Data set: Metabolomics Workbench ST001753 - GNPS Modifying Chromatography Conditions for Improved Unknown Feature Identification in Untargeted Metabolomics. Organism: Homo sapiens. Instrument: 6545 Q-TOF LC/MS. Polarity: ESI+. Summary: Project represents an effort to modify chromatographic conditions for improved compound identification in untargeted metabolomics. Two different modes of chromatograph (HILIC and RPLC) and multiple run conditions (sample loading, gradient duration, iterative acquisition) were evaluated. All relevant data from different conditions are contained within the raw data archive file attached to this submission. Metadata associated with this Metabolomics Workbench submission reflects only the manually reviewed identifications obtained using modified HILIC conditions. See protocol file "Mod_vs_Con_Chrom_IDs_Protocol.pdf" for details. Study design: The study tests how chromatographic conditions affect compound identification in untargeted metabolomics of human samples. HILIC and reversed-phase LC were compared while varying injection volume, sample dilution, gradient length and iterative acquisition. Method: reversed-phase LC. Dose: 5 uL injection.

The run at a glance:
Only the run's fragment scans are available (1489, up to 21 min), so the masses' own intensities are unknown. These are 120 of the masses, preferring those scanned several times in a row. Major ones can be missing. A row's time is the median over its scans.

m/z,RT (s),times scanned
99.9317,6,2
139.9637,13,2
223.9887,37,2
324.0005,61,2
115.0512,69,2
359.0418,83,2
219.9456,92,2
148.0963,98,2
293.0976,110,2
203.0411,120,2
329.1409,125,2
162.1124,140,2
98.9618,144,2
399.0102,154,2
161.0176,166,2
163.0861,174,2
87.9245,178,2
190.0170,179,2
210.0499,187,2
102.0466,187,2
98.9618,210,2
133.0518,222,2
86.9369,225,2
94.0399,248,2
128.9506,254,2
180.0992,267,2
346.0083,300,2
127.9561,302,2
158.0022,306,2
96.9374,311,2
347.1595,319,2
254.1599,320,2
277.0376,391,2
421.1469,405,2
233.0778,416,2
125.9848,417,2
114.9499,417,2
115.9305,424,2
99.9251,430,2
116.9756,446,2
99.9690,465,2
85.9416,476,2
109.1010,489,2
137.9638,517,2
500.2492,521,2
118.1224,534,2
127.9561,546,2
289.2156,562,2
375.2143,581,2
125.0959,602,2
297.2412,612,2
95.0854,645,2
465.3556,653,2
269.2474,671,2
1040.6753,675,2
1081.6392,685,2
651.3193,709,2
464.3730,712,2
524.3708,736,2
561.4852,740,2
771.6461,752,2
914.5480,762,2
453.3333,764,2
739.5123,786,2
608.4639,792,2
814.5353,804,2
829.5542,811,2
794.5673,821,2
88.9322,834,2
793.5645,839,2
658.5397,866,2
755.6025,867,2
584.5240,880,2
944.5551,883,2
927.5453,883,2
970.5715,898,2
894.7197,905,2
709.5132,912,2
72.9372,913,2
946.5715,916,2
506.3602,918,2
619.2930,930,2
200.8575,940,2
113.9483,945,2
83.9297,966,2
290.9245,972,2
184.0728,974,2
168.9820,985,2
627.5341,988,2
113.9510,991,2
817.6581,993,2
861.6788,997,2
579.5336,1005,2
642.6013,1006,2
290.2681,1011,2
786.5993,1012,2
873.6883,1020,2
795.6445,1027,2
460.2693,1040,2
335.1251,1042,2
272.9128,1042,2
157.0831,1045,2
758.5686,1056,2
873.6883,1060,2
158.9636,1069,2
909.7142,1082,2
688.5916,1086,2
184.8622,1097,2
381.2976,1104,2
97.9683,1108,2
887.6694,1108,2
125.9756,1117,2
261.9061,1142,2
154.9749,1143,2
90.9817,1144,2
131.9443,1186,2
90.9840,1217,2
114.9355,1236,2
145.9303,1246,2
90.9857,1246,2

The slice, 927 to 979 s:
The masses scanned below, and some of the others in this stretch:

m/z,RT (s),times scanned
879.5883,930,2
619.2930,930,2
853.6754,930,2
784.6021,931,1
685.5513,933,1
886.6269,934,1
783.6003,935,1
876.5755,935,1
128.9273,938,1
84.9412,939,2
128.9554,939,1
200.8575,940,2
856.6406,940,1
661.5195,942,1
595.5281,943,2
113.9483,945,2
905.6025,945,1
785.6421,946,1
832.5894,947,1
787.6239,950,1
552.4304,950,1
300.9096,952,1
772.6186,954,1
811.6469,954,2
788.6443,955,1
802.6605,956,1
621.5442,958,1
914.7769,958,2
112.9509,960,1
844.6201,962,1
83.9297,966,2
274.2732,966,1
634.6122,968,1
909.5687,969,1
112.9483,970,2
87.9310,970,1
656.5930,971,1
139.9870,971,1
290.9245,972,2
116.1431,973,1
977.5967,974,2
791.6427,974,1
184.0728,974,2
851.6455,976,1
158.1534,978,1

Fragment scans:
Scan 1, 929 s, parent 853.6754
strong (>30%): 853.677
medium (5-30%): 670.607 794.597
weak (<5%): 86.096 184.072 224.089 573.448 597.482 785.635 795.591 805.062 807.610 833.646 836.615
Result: Ion formula probably C47H95N2NaO7P+. Another ion of the same compound would help confirm this.

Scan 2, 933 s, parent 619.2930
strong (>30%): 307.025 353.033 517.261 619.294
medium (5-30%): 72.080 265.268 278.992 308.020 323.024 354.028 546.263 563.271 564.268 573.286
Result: Precursor loses CH2O2 to 573.286. By mass alone: 72.080 C4H10N+.

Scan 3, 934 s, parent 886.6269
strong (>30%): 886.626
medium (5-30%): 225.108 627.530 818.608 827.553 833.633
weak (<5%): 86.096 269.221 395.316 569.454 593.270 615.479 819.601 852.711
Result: Precursor loses C3H9N to 827.553. By mass alone: 86.096 C5H12N+.

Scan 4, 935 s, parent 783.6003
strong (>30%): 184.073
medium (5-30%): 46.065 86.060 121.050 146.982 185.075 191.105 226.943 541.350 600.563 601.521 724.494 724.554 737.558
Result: Tentatively the lipid PC O-36:5 (C44H80NO7P, [M+NH4]+). Estimated probability 0.65.
Peaks:
46.065 = C2H8N+
86.060 = C4H8NO+
121.050 = C4H9O4+
184.073 = C5H15NO4P+
191.105 = C12H15O2+
541.350 = C29H52NO6P+•
724.554 = C41H77N2O6P+•
737.558 = C42H78N2O6P+ loss of C2H6O

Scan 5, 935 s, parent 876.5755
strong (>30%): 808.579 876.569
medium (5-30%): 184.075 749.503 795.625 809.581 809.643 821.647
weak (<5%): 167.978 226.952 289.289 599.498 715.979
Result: Ion formula probably C47H84NNaO10P+. Another ion of the same compound would help confirm this. Estimated probability 0.60.
Peaks:
184.075 = C12H10NO+
289.289 = C21H37+
876.569 = C47H84NNaO10P+ (precursor)

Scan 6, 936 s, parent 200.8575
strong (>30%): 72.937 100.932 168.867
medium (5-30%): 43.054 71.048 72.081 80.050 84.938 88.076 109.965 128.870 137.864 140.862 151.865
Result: Likely inorganic or metal-containing ion. This scan alone may not settle the call. Estimated probability 0.78.

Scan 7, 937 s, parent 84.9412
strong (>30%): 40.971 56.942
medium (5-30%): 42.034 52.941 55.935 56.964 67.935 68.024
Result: Likely inorganic or metal-containing ion. Estimated probability 0.80.

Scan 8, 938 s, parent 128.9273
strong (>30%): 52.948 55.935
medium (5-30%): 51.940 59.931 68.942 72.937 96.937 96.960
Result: Likely inorganic or metal-containing ion. Estimated probability 0.80.

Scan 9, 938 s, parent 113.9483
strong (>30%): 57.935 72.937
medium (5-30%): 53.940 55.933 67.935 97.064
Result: Likely inorganic or metal-containing ion. Estimated probability 0.80.

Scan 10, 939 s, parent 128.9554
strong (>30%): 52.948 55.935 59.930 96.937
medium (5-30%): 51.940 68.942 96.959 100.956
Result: Likely inorganic or metal-containing ion. Estimated probability 0.80.

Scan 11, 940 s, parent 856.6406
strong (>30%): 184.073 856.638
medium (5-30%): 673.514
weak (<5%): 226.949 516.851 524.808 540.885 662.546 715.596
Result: Tentatively the lipid PC 40:3;O (C48H90NO9P, [M+H]+). Estimated probability 0.58.
Peaks:
184.073 = C5H15NO4P+
662.546 = C37H77NO6P+
673.514 = C38H74O7P+
715.596 = C42H84O6P+
856.638 = C48H91NO9P+ (precursor)

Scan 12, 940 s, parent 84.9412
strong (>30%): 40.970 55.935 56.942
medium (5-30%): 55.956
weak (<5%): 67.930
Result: Likely inorganic or metal-containing ion. Estimated probability 0.80.

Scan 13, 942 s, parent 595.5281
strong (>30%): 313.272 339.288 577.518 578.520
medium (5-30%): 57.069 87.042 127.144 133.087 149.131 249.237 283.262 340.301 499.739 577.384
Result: [M+H]+ of C37H70O5. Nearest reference: DG 16:0_18:1; the fit is partial. Belongs to diacylglycerol.
Peaks:
313.272 = C19H37O3+
339.288 = C21H39O3+
577.518 = C37H69O4+ loss of H2O

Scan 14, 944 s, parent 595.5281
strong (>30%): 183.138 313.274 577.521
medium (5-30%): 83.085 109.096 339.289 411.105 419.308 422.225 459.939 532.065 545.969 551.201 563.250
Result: Ion formula probably C37H71O5+.
Peaks:
83.085 = C6H11+
183.138 = C11H19O2+
313.274 = C19H37O3+
339.289 = C21H39O3+
577.521 = C37H69O4+ loss of H2O

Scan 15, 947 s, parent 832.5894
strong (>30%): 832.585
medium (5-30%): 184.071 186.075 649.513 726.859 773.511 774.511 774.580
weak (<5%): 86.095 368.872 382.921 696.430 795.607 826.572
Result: Ion formula probably C46H84NNaO8P+. Another ion of the same compound would help confirm this. Estimated probability 0.78.
Peaks:
86.095 = C5H12N+
186.075 = C8H12NO4+
773.511 = C43H75NaO8P+ loss of C3H9N
774.511 = C43H76NaO8P+•
832.585 = C46H84NNaO8P+ (precursor)

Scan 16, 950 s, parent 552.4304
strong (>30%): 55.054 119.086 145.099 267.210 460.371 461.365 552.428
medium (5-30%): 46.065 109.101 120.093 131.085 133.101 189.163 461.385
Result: Precursor loses C3H9NO2 to 461.365. By mass alone: 133.101 C10H13+, 131.085 C10H11+, 119.086 C9H11+, 109.101 C8H13+, 55.054 C4H7+, 46.065 C2H8N+.

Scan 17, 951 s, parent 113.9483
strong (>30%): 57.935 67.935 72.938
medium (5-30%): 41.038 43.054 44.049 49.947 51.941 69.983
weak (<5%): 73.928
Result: Likely inorganic or metal-containing ion. Estimated probability 0.80.

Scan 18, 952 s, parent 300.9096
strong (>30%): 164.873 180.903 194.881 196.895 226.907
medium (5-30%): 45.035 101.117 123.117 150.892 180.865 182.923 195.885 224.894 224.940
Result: Unassigned.

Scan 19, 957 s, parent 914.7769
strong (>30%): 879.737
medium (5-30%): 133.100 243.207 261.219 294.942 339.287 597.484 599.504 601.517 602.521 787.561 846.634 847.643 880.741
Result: Ion formula probably C57H104NO7+.
Peaks:
133.100 = C10H13+
339.287 = C21H39O3+
597.484 = C39H65O4+
599.504 = C39H67O4+
601.517 = C39H69O4+
879.737 = C57H99O6+ loss of H2O + NH3

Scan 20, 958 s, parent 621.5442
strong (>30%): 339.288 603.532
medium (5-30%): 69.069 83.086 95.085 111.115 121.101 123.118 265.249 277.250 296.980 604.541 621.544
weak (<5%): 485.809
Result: Likely formula C39H72O5 ([M+H]+, ion C39H73O5+). Estimated probability 0.94. Likely class: Glycerolipids.
Peaks:
69.069 = C5H9+
83.086 = C6H11+
95.085 = C7H11+
121.101 = C9H13+
123.118 = C9H15+
339.288 = C21H39O3+
603.532 = C39H71O4+ loss of H2O
604.541 = C39H72O4+•
621.544 = C39H73O5+ (precursor)

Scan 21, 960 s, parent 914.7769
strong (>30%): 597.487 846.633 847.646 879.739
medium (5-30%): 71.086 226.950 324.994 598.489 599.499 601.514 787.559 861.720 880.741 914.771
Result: The ion is C57H104NO7+. This scan alone may not settle the call.

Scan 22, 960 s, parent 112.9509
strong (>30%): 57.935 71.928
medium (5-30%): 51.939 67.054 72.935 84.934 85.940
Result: Likely inorganic or metal-containing ion. Estimated probability 0.80.

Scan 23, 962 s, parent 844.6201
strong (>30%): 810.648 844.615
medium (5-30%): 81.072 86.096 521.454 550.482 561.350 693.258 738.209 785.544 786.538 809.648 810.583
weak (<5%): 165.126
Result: Precursor loses C3H9N to 785.544. By mass alone: 86.096 C5H12N+.

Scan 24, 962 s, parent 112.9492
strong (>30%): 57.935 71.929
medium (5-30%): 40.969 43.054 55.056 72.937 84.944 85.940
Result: Likely inorganic or metal-containing ion. Estimated probability 0.80.

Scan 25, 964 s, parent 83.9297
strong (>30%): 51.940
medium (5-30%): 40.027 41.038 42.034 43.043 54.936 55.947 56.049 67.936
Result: Unknown.

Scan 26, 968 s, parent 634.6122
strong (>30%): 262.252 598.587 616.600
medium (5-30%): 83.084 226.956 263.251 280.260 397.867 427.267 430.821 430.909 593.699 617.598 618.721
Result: Tentatively the lipid Cer 41:2;O2 (C41H79NO3, [M+H]+). Estimated probability 0.65.
Peaks:
262.252 = C18H32N+
598.587 = C41H76NO+ loss of 2 H2O
616.600 = C41H78NO2+ loss of H2O

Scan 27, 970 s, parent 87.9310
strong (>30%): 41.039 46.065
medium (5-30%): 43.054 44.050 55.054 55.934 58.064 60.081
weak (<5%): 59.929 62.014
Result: Not annotated.

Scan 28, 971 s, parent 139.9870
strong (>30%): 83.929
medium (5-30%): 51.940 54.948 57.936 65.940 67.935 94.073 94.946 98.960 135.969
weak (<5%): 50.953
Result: Likely inorganic or metal-containing ion. Estimated probability 0.80.

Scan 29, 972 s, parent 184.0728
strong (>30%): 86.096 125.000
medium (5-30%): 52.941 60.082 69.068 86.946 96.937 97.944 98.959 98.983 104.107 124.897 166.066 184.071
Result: Ion formula probably C5H15NO4P+. May be an in-source fragment. Estimated probability 0.86.
Peaks:
60.082 = C3H10N+
86.096 = C5H12N+ loss of H3PO4
104.107 = C5H14NO+ loss of HPO3
125.000 = C2H6O4P+ loss of C3H9N

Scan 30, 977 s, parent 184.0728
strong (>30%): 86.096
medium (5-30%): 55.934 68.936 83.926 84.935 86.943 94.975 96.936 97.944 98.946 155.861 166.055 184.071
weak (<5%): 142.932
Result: Precursor loses H3PO4 to 86.096. By mass alone: 86.096 C5H12N+.

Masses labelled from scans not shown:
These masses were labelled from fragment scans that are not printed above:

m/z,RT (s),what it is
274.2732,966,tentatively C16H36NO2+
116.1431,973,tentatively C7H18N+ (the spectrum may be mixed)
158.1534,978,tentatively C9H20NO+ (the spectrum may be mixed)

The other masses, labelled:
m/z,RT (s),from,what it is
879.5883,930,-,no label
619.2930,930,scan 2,no label
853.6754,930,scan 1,tentatively C47H95N2NaO7P+
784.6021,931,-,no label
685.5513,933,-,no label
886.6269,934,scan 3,no label
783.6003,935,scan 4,"tentatively PC O-36:5, C44H80NO7P [M+NH4]+"
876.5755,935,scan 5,tentatively C47H84NNaO10P+
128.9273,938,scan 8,probably an inorganic or metal-containing ion
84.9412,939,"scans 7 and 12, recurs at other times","probably an inorganic or metal-containing ion (perhaps background, or a peak's tail)"
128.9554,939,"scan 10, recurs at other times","probably an inorganic or metal-containing ion (perhaps background, or a peak's tail)"
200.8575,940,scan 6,probably an inorganic or metal-containing ion
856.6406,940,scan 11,"tentatively PC 40:3;O, C48H90NO9P [M+H]+"
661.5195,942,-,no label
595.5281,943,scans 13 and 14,"tentatively DG 16:0_18:1 or an isomer, C37H70O5 [M+H]+"
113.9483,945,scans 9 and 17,probably an inorganic or metal-containing ion
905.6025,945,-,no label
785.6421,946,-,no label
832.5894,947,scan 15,tentatively C46H84NNaO8P+
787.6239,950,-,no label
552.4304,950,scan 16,no label
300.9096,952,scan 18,no label
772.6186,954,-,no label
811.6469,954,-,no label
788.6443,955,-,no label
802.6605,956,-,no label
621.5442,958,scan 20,probably C39H72O5 [M+H]+
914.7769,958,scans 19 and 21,tentatively C57H104NO7+
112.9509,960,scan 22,probably an inorganic or metal-containing ion
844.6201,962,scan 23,no label
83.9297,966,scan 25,no label
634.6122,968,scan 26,"tentatively Cer 41:2;O2, C41H79NO3 [M+H]+"
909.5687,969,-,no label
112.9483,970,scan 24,probably an inorganic or metal-containing ion
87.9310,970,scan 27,no label
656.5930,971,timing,probably [M+Na]+ of the molecule that gives 634.6122 (tentatively Cer 41:2;O2)
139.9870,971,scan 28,probably an inorganic or metal-containing ion
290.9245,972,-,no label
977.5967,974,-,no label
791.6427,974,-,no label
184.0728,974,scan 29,tentatively C5H15NO4P+
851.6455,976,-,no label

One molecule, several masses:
- At 968 s, 2 masses probably come from one molecule, tentatively Cer 41:2;O2 (C41H79NO3): 634.6122 [M+H]+ and 656.5930 [M+Na]+.